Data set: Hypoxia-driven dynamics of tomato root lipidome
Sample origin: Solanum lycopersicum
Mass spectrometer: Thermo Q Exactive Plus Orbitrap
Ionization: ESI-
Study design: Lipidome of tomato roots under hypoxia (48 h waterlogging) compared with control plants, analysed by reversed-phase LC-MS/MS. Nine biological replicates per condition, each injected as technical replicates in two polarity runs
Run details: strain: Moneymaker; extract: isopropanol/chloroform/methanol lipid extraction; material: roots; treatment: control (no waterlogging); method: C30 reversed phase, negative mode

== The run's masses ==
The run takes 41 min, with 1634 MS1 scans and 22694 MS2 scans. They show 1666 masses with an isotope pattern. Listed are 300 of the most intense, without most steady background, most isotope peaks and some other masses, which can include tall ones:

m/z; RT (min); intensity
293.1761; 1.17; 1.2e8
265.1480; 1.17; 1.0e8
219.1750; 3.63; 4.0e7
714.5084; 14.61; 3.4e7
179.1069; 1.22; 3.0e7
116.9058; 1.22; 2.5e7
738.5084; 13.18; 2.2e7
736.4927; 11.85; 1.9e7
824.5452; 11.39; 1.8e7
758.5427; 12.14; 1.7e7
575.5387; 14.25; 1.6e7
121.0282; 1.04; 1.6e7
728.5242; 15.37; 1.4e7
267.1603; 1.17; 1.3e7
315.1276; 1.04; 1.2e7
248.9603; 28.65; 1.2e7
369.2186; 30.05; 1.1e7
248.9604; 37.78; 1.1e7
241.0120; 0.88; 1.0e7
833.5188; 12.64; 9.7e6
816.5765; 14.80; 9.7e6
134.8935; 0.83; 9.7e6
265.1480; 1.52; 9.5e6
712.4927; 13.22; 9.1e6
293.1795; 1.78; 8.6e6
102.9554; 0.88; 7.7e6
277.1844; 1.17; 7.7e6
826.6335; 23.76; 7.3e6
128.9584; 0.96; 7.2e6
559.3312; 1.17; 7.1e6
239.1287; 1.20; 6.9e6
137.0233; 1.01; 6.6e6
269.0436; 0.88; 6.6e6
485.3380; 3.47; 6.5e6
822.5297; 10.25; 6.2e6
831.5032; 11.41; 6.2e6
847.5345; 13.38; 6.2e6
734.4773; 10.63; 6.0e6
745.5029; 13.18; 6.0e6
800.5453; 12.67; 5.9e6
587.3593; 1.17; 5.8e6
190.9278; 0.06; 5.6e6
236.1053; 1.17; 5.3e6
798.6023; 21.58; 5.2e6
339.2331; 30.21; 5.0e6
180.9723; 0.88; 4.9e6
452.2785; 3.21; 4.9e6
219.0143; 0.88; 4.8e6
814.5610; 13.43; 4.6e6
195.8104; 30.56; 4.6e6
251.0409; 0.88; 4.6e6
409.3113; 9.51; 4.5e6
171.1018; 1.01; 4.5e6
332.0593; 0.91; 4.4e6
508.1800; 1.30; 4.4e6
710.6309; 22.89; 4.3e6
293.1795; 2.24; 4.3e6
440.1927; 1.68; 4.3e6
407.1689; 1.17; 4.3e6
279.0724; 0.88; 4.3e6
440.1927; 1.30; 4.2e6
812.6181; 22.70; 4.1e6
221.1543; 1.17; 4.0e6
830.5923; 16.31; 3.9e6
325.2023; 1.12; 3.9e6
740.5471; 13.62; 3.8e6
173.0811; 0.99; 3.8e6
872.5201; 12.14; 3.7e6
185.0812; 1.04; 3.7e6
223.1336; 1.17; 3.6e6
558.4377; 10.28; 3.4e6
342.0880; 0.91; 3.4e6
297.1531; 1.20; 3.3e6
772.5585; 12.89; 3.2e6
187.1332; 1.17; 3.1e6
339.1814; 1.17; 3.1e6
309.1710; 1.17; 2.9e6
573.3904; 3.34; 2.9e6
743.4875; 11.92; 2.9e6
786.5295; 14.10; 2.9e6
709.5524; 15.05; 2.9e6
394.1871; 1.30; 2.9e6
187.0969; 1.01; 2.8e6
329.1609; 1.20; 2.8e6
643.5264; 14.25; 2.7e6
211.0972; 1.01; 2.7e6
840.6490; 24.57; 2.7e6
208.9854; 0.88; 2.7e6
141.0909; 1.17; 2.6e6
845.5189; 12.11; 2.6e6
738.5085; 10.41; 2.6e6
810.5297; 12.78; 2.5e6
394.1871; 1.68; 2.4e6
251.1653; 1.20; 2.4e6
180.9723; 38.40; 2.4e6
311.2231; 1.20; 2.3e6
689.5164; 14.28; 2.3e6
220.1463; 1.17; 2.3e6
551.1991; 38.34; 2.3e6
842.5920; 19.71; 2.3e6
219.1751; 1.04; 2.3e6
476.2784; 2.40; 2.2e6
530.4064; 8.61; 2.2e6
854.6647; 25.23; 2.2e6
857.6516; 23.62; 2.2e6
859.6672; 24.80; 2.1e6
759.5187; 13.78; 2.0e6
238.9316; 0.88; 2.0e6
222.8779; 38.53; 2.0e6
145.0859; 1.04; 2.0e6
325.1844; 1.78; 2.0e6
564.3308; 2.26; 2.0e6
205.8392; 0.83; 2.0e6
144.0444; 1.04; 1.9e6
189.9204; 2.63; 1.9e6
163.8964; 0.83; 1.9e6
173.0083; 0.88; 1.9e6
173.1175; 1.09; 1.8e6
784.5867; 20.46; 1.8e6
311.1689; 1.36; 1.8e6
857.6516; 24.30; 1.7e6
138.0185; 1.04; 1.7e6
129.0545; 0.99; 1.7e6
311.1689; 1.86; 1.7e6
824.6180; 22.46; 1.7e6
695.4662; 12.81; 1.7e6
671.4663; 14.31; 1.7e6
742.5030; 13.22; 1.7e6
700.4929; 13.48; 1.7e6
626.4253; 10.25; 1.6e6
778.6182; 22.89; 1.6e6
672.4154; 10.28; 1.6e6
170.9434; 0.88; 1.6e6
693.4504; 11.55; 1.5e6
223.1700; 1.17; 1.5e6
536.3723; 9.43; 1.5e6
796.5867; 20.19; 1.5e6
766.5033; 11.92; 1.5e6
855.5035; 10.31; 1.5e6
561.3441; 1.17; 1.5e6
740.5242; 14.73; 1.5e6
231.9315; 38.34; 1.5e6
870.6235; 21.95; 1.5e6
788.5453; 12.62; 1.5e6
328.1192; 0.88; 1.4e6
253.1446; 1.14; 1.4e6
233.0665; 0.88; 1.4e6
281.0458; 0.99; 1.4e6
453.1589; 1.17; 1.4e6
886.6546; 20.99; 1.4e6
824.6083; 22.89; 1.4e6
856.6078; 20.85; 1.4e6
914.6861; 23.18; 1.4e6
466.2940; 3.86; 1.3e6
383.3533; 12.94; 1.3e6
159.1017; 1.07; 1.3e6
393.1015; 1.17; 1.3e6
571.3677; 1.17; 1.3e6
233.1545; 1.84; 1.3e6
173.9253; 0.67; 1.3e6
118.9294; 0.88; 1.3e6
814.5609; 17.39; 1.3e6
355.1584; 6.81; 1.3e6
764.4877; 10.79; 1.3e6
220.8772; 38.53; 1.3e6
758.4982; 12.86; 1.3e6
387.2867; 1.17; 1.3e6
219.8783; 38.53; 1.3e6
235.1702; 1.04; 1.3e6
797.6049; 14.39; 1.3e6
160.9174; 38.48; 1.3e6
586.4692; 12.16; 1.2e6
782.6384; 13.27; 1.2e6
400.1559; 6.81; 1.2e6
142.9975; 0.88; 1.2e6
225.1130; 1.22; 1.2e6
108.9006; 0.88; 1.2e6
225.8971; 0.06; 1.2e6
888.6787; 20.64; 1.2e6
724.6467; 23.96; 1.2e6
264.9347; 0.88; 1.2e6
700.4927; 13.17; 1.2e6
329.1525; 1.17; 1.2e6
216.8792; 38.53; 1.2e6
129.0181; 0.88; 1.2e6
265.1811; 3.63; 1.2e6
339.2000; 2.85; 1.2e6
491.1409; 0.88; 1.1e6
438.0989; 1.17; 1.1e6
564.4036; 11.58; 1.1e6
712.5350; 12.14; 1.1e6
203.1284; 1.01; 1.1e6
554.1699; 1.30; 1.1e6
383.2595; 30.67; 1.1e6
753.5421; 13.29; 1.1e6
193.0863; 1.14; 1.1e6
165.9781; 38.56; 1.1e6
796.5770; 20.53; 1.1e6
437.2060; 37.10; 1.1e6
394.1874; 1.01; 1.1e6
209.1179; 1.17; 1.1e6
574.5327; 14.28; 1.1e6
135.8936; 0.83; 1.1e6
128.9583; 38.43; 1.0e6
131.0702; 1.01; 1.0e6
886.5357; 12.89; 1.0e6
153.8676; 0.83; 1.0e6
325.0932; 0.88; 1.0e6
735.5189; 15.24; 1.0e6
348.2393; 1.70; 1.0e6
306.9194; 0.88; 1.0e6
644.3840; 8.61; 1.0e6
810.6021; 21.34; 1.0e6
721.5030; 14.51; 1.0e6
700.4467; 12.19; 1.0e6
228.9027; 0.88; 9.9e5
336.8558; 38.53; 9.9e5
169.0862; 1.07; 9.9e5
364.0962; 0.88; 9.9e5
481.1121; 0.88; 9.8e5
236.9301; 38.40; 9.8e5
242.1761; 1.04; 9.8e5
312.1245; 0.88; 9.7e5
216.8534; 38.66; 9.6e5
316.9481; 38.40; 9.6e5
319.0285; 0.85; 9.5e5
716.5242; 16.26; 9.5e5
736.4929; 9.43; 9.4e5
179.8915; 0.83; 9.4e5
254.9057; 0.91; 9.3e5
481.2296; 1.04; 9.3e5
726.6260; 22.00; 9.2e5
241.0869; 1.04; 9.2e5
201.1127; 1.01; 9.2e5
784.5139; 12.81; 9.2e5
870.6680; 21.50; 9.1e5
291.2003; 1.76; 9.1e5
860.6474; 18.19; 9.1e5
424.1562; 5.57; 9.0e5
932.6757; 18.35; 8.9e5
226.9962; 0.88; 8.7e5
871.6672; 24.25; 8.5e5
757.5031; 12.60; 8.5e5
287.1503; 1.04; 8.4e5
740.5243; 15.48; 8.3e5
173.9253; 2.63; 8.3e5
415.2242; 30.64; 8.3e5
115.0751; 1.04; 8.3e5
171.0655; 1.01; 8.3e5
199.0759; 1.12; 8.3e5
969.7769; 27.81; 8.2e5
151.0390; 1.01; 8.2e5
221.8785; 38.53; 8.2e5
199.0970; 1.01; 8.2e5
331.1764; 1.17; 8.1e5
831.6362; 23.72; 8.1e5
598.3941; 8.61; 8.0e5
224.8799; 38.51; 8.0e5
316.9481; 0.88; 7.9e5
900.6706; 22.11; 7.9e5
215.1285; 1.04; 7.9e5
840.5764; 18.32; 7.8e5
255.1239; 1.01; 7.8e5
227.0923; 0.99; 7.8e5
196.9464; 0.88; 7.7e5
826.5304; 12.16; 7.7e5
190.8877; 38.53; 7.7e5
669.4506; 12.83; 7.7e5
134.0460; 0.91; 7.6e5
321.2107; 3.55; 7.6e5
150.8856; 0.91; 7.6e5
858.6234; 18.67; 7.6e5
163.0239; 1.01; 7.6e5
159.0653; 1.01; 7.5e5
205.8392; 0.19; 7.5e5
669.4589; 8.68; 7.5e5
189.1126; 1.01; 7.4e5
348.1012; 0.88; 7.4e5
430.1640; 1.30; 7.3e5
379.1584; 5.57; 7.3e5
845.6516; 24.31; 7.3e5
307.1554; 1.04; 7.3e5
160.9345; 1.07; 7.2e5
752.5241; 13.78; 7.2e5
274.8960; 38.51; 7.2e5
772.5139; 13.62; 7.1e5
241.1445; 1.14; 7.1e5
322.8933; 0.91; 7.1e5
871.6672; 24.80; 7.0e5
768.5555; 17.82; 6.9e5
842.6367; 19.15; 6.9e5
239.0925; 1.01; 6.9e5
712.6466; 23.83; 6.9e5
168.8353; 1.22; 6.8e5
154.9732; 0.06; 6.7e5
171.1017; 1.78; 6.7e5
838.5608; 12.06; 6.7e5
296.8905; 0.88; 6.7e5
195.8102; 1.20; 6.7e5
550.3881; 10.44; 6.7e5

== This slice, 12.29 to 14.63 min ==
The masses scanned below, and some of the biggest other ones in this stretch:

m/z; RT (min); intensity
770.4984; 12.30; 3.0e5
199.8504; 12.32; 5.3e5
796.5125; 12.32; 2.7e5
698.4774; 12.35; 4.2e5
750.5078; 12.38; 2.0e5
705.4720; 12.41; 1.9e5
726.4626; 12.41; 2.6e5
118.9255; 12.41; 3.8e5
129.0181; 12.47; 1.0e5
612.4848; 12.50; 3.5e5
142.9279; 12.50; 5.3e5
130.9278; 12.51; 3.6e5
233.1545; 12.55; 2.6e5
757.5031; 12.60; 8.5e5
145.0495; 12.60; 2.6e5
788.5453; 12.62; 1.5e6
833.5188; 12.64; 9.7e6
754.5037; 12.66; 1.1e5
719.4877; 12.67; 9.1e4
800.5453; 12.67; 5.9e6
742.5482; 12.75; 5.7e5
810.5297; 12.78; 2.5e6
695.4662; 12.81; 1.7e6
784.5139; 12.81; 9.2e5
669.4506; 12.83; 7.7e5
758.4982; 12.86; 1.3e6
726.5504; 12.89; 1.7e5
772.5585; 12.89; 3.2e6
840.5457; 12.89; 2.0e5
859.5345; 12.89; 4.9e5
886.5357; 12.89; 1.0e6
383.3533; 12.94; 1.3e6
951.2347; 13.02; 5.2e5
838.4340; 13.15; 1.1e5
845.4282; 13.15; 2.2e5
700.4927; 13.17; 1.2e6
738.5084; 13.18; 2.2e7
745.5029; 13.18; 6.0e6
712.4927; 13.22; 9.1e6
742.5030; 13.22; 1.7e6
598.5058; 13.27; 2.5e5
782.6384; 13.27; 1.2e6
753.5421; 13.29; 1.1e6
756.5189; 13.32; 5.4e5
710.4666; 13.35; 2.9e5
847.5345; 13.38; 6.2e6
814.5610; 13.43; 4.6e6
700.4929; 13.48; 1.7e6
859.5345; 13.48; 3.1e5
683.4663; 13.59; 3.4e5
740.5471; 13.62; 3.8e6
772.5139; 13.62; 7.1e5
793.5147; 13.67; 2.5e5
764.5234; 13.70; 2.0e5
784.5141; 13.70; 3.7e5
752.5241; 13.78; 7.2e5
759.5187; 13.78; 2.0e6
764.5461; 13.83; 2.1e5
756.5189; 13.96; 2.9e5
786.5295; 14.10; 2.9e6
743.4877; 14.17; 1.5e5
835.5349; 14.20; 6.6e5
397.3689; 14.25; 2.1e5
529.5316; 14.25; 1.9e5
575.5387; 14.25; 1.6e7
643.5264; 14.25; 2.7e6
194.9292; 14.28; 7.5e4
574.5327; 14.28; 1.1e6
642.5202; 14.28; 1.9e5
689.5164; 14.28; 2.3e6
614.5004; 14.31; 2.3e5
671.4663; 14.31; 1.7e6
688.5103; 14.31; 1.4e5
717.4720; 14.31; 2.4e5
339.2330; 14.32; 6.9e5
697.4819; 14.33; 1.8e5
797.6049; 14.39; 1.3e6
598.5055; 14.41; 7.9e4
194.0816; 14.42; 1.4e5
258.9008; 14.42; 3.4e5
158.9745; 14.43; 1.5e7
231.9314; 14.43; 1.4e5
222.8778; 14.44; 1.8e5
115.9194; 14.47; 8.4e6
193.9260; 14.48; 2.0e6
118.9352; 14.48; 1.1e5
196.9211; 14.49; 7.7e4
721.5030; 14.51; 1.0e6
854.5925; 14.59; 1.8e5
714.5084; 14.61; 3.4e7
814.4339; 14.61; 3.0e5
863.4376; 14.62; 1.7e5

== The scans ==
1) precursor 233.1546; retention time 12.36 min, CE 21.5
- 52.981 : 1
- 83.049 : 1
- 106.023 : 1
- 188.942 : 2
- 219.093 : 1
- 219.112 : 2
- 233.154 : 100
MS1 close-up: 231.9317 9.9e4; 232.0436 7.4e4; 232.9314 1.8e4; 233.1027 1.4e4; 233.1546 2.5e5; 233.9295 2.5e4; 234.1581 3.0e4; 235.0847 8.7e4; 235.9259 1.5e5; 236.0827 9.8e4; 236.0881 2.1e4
Tentative composition C15H21O2-. A better scan would help confirm this.

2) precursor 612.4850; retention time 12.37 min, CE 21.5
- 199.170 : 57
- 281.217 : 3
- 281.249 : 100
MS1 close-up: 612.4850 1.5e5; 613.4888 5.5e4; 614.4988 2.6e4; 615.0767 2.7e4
Tentative composition C35H66NO7-. Confidence 0.77.
Annotated peaks: m/z 199.170 C12H23O2-; m/z 281.249 C18H33O2-

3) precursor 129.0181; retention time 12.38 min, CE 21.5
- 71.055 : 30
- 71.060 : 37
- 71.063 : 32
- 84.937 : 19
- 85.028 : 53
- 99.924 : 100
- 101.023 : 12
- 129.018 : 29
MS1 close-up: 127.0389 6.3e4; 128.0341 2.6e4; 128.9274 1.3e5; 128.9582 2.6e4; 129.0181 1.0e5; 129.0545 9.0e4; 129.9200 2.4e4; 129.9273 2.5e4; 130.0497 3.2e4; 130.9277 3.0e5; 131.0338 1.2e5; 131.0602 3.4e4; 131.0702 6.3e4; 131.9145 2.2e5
Likely inorganic or metal-containing ion. A better scan would help confirm this. Confidence 0.78. The spectrum may be mixed.

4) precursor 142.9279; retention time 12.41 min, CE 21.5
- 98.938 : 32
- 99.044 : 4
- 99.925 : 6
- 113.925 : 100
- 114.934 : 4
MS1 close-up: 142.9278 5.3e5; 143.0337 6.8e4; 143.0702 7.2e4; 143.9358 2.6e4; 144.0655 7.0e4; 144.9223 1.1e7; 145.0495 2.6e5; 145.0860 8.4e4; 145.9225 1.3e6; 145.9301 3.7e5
Likely inorganic or metal-containing ion. Confidence 0.80.

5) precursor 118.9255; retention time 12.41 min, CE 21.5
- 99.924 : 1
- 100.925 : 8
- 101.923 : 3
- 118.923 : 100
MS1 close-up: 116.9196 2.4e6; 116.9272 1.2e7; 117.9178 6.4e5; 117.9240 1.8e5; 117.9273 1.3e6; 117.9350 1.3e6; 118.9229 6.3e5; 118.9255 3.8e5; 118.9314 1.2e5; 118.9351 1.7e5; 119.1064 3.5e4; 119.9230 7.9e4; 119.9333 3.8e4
Likely inorganic or metal-containing ion. Confidence 0.80. The spectrum may be mixed.

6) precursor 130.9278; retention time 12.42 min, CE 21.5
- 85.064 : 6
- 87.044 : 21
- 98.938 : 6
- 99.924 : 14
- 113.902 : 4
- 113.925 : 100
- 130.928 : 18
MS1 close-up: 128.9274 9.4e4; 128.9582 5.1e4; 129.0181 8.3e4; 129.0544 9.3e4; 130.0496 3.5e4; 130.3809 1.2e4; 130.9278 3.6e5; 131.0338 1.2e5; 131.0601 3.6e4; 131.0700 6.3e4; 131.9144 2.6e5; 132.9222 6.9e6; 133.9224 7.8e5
Likely inorganic or metal-containing ion. Confidence 0.80.

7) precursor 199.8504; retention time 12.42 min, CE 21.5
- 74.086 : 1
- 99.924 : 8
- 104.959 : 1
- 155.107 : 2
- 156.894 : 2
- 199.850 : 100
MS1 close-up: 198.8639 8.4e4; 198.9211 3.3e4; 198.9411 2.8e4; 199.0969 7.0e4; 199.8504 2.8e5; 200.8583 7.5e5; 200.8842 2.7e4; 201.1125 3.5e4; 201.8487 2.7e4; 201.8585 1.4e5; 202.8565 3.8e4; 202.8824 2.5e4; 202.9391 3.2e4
Likely inorganic or metal-containing ion. Confidence 0.65.

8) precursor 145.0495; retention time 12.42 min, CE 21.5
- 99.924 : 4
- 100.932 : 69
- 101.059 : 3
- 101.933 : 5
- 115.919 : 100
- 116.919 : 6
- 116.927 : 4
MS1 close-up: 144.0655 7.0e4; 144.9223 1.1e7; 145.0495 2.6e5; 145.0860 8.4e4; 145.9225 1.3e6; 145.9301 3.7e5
Likely inorganic or metal-containing ion. Confidence 0.80. The spectrum may be mixed.

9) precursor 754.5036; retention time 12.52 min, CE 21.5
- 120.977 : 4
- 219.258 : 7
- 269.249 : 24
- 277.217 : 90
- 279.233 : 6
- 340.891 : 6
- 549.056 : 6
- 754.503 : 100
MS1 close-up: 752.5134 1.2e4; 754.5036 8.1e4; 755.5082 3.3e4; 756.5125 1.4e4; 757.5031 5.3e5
C41H73NO9P-; most likely C41H74NO9P as [M-H]-. No structure assigned. Confidence 0.75. Likely class: Glycerophospholipids.
Annotated peaks: m/z 269.249 C17H33O2-; m/z 277.217 C18H29O2-; m/z 279.233 C18H31O2-; m/z 754.503 C41H73NO9P- precursor

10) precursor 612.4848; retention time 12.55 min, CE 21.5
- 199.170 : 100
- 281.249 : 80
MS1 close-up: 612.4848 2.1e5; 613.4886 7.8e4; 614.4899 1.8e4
Tentative composition C35H66NO7-. A better scan would help confirm this. Confidence 0.75.
Annotated peaks: m/z 199.170 C12H23O2-; m/z 281.249 C18H33O2-

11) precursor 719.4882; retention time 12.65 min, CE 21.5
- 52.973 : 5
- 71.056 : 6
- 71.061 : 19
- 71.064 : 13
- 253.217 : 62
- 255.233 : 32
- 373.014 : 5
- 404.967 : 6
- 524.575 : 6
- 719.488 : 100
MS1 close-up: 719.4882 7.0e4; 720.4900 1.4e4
Tentative composition C38H72O10P-.
Annotated peaks: m/z 253.217 C16H29O2-; m/z 255.233 C16H31O2-; m/z 719.488 C38H72O10P- precursor

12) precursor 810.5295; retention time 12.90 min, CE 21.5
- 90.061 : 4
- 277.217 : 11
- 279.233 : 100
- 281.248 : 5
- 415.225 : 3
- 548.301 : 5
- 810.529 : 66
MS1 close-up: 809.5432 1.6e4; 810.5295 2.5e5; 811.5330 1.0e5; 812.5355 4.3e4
C44H77NO10P-; most likely C44H78NO10P as [M-H]-. No structure assigned. Confidence 0.93. Likely class: Glycerophospholipids.
Annotated peaks: m/z 277.217 C18H29O2-; m/z 279.233 C18H31O2-; m/z 810.529 C44H77NO10P- precursor

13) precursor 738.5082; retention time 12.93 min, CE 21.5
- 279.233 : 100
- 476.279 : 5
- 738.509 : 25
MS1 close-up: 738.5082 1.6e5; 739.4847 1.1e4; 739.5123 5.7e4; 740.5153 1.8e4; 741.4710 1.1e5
phosphatidylethanolamine; PE 18:2_18:2; C41H74NO8P; [M-H]-. Double-bond positions are not determined.
Annotated peaks: m/z 279.233 C18H31O2-; m/z 476.279 C23H43NO7P-; m/z 738.509 C41H73NO8P- precursor

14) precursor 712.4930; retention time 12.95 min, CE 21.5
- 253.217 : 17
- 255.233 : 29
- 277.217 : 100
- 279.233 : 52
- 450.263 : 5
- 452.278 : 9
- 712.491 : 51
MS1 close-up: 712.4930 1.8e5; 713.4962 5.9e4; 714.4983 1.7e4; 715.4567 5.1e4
phosphatidylethanolamine; PE 34:3; C39H72NO8P; [M-H]-. Only the total of carbons and double bonds is known.
Annotated peaks: m/z 253.217 C16H29O2-; m/z 255.233 C16H31O2-; m/z 277.217 C18H29O2-; m/z 279.233 C18H31O2-; m/z 450.263 C21H41NO7P-; m/z 452.278 C21H43NO7P-; m/z 712.491 C39H71NO8P- precursor

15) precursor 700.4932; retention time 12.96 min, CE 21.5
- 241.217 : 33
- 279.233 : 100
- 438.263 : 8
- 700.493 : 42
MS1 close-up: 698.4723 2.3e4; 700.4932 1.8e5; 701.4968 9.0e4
Tentative composition C38H71NO8P-.
Annotated peaks: m/z 241.217 C15H29O2-; m/z 279.233 C18H31O2-; m/z 438.263 C20H41NO7P-; m/z 700.493 C38H71NO8P- precursor

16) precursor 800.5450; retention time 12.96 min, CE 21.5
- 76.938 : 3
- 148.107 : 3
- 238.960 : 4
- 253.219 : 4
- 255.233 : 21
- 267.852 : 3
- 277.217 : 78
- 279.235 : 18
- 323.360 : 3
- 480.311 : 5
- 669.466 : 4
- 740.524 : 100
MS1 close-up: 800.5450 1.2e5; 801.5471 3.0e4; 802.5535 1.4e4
PC 16:0_18:3, C42H78NO8P, [M+HCOO]-; phosphatidylcholine by its class-specific fragments. Double-bond positions are not determined.
Annotated peaks: m/z 255.233 C16H31O2-; m/z 277.217 C18H29O2-; m/z 480.311 C23H47NO7P-; m/z 740.524 C41H75NO8P- loss of C2H4O2

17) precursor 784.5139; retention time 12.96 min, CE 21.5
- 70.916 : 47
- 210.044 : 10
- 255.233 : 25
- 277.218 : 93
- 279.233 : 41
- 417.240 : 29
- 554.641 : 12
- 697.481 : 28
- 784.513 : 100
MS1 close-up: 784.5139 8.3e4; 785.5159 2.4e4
The ion is C42H75NO10P-. Confidence 0.92. Likely class: Glycerophospholipids.
Annotated peaks: m/z 255.233 C16H31O2-; m/z 277.218 C18H29O2-; m/z 279.233 C18H31O2-; m/z 417.240 C21H38O6P-; m/z 697.481 C39H70O8P- loss of C3H5NO2; m/z 784.513 C42H75NO10P- precursor

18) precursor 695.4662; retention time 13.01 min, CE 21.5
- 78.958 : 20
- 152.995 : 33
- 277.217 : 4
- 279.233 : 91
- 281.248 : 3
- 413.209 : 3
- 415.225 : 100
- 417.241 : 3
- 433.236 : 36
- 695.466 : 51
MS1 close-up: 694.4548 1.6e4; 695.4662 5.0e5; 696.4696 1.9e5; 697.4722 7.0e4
[M-H]- of PA 18:2_18:2, C39H69O8P (rule-based lipid annotation). Double-bond positions are not determined.
Annotated peaks: m/z 277.217 C18H29O2-; m/z 279.233 C18H31O2-; m/z 415.225 C21H36O6P-; m/z 433.236 C21H38O7P-; m/z 695.466 C39H68O8P- precursor

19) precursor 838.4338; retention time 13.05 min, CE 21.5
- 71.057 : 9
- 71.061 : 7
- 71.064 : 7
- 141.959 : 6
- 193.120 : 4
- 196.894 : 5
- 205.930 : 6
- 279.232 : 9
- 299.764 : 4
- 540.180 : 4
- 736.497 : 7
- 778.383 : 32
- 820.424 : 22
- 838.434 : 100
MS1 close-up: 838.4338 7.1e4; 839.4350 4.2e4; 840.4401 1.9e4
Mass differences fit H2O to 820.424.

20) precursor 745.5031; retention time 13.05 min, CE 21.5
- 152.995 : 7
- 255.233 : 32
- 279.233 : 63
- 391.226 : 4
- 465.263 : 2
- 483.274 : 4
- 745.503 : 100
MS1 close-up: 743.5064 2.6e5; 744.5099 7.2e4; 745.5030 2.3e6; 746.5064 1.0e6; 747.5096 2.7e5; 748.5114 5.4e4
Lipid: PG 16:0_18:2 (C40H75O10P, [M-H]-).
Annotated peaks: m/z 255.233 C16H31O2-; m/z 279.233 C18H31O2-; m/z 391.226 C19H36O6P-; m/z 483.274 C22H44O9P-; m/z 745.503 C40H74O10P- precursor

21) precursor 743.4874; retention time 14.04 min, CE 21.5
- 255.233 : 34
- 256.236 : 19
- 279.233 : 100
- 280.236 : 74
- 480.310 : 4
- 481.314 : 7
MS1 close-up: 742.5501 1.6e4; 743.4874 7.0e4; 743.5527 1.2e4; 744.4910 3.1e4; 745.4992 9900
The ion is C40H72O10P-. Confidence 0.97. Likely class: Glycerophospholipids.
Annotated peaks: m/z 255.233 C16H31O2-; m/z 279.233 C18H31O2-

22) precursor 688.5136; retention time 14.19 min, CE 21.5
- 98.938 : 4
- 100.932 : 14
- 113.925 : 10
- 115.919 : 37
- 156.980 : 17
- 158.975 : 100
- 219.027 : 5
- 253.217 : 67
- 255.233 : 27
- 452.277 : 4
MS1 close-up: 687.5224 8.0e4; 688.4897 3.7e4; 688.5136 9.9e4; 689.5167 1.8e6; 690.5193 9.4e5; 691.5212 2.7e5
Likely inorganic or metal-containing ion. Confidence 0.80.

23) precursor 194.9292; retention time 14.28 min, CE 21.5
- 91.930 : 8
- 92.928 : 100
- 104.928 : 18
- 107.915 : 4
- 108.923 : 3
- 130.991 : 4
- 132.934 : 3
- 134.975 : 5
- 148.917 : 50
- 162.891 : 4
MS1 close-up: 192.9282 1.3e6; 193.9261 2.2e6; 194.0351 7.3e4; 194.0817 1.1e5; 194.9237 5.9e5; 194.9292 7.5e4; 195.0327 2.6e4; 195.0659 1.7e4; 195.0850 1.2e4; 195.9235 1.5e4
Likely inorganic or metal-containing ion. Confidence 0.80. The spectrum may be mixed.

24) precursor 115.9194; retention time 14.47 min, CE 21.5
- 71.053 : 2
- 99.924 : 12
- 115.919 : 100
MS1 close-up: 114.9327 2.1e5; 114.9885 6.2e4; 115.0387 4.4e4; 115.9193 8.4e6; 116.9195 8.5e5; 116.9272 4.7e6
Likely inorganic or metal-containing ion. A better scan would help confirm this. Confidence 0.78.

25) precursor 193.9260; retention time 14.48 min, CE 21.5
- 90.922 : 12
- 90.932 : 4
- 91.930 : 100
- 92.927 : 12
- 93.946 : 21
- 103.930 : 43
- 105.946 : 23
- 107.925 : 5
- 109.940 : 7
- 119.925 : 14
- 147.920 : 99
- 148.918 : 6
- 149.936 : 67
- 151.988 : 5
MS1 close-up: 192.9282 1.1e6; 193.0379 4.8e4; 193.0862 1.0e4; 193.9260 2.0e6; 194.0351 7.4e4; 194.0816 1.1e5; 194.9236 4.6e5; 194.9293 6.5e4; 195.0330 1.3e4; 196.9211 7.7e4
Likely inorganic or metal-containing ion. Confidence 0.80.

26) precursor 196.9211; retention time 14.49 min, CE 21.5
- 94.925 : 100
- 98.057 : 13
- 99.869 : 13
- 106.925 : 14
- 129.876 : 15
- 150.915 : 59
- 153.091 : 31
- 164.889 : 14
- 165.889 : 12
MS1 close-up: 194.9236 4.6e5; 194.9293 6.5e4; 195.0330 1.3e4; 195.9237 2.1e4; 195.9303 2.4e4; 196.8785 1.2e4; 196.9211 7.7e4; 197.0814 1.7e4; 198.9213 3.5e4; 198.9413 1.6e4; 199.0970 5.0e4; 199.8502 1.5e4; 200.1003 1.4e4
Likely inorganic or metal-containing ion. Confidence 0.80.

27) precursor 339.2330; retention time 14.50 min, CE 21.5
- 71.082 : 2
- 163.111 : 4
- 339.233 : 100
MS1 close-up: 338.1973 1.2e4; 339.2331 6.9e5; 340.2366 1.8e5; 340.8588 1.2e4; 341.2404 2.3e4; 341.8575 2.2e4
The ion is C23H31O2-. A better scan would help confirm this.

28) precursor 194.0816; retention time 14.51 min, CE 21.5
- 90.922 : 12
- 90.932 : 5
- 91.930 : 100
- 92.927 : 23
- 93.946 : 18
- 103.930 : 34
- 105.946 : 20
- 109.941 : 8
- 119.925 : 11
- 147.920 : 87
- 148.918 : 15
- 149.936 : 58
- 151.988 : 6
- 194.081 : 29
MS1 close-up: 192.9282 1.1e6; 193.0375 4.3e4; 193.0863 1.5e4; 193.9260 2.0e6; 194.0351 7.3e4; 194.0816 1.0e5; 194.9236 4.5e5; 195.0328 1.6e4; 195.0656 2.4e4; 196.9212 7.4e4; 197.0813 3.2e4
Likely inorganic or metal-containing ion. Confidence 0.80. The spectrum may be mixed.

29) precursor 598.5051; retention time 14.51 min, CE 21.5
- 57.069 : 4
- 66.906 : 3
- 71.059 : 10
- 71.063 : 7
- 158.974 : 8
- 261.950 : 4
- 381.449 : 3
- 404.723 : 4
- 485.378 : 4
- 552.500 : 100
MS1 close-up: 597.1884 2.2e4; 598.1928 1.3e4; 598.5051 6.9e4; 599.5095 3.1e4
The ion is C35H68NO6-. A better scan would help confirm this. Confidence 0.96.
Annotated peaks: m/z 552.500 C34H66NO4- loss of CH2O2

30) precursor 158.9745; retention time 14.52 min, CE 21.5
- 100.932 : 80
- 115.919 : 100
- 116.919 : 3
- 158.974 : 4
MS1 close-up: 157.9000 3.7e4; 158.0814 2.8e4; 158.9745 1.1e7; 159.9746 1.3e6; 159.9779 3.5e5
Likely inorganic or metal-containing ion. Confidence 0.80.

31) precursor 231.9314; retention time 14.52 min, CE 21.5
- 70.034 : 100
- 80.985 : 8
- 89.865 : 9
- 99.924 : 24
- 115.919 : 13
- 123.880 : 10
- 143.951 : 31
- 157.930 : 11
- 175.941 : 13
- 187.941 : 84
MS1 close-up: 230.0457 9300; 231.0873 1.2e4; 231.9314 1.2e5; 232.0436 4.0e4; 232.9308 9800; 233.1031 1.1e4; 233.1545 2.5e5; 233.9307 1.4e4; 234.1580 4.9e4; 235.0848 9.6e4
Likely inorganic or metal-containing ion. Confidence 0.80.

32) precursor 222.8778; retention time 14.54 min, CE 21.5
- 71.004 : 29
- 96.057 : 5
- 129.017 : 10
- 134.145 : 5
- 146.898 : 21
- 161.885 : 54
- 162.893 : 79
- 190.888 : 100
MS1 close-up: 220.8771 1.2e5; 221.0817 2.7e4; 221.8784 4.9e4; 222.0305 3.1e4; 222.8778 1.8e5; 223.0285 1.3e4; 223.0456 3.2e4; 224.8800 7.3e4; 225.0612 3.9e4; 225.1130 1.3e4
Likely inorganic or metal-containing ion. Confidence 0.80.

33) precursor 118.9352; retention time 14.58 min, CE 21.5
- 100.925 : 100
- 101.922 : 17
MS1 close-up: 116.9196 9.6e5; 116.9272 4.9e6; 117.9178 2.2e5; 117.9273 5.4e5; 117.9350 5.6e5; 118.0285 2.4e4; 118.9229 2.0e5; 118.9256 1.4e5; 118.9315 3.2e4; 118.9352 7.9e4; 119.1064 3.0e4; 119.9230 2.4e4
Likely inorganic or metal-containing ion. A better scan would help confirm this. Confidence 0.78. The spectrum may be mixed.

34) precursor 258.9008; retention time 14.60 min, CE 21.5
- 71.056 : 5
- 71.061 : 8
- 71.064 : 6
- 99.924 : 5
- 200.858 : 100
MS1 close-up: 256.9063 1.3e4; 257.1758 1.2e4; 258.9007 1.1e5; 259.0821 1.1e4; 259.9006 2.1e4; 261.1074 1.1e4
Likely inorganic or metal-containing ion. A better scan would help confirm this. Confidence 0.78.

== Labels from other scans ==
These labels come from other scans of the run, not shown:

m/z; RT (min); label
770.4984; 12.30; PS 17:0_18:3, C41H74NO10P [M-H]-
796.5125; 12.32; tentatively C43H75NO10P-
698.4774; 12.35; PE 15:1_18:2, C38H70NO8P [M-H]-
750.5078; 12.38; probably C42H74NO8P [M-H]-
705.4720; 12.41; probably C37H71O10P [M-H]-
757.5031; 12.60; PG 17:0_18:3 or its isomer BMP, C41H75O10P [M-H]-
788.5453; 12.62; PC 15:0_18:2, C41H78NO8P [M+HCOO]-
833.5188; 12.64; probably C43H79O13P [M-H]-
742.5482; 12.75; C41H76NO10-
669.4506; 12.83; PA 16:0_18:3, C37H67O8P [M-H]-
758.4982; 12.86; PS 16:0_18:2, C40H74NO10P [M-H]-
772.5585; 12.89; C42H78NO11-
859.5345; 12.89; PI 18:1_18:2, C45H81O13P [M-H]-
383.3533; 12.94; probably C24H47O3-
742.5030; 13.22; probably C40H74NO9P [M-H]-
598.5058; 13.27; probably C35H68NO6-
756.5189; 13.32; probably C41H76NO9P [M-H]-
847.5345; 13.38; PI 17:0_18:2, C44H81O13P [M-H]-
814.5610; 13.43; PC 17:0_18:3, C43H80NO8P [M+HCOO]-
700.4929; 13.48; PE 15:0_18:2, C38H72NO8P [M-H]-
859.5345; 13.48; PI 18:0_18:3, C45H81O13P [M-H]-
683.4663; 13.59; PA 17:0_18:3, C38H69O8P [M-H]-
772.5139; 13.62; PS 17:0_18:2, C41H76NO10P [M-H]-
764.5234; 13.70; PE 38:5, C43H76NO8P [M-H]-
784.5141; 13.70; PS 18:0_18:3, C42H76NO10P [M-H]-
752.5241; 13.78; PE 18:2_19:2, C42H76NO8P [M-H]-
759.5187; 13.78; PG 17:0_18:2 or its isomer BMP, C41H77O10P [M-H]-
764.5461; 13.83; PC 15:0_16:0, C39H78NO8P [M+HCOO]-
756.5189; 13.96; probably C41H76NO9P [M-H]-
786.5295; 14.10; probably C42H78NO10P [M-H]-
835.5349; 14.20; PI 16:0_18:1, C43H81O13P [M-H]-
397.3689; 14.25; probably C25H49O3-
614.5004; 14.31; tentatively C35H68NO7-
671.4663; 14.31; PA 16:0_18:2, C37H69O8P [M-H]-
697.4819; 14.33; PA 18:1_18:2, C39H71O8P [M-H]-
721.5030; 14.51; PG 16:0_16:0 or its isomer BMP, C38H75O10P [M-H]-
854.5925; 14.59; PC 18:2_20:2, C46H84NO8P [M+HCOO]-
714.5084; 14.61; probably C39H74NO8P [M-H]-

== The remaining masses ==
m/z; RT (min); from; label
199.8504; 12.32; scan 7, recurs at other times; probably an inorganic or metal-containing ion (perhaps background, or a peak's tail)
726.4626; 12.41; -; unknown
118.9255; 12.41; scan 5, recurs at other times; probably an inorganic or metal-containing ion (perhaps background, or a peak's tail)
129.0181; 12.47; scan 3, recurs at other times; probably an inorganic or metal-containing ion (perhaps background, or a peak's tail)
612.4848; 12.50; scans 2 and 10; tentatively C35H66NO7-
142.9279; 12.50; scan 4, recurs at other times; probably an inorganic or metal-containing ion (perhaps background, or a peak's tail)
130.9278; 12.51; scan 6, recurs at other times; probably an inorganic or metal-containing ion (perhaps background, or a peak's tail)
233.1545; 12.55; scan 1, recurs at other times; tentatively C15H21O2- (perhaps background, or a peak's tail)
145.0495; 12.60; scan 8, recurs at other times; probably an inorganic or metal-containing ion (perhaps background, or a peak's tail)
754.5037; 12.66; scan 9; probably C41H74NO9P [M-H]-
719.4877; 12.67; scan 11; tentatively C38H72O10P-
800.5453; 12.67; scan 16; PC 16:0_18:3, C42H78NO8P [M+HCOO]-
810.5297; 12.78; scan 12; probably C44H78NO10P [M-H]-
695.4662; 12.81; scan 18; PA 18:2_18:2, C39H69O8P [M-H]-
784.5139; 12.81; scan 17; C42H75NO10P-
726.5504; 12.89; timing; probably [M-H]- of the molecule that gives 772.5585 (C41H77NO9)
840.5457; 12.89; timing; probably [M+HCOO+HCOONa]- of the molecule that gives 772.5585 (C41H77NO9)
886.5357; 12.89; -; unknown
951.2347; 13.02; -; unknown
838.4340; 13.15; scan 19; unknown
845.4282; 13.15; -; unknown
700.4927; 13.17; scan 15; tentatively C38H71NO8P-
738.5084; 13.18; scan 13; PE 18:2_18:2, C41H74NO8P [M-H]-
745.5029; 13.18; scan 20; PG 16:0_18:2 or its isomer BMP, C40H75O10P [M-H]-
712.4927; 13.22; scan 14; PE 34:3, C39H72NO8P [M-H]-
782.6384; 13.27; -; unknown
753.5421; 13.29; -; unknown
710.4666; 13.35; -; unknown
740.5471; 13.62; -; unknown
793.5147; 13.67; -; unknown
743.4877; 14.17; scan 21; C40H72O10P-
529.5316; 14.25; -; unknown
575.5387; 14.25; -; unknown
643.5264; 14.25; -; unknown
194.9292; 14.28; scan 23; probably an inorganic or metal-containing ion
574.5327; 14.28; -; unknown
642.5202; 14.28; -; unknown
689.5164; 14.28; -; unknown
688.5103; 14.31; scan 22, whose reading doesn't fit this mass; unknown
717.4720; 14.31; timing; probably [M+HCOO]- of the molecule that gives 671.4663 (PA 16:0_18:2)
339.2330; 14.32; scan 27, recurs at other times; probably C23H31O2- (perhaps background, or a peak's tail)
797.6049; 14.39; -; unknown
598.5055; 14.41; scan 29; probably C35H68NO6-
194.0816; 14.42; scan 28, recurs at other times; probably an inorganic or metal-containing ion (perhaps background, or a peak's tail)
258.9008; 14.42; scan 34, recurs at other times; probably an inorganic or metal-containing ion (perhaps background, or a peak's tail)
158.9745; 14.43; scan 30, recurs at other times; probably an inorganic or metal-containing ion (perhaps background, or a peak's tail)
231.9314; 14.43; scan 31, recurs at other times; probably an inorganic or metal-containing ion (perhaps background, or a peak's tail)
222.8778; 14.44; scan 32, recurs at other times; probably an inorganic or metal-containing ion (perhaps background, or a peak's tail)
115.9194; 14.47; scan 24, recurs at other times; probably an inorganic or metal-containing ion (perhaps background, or a peak's tail)
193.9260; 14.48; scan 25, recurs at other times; probably an inorganic or metal-containing ion (perhaps background, or a peak's tail)
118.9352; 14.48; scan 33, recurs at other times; probably an inorganic or metal-containing ion (perhaps background, or a peak's tail)
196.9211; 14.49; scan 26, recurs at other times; probably an inorganic or metal-containing ion (perhaps background, or a peak's tail)
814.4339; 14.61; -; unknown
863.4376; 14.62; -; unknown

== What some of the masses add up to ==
- At 12.89 min, 3 masses probably come from one molecule, C41H77NO9: 772.5585 [M+HCOO]-, 726.5504 [M-H]- and 840.5457 [M+HCOO+HCOONa]-.
- At 14.31 min, 2 masses probably come from one molecule, PA 16:0_18:2 (C37H69O8P): 671.4663 [M-H]- and 717.4720 [M+HCOO]-.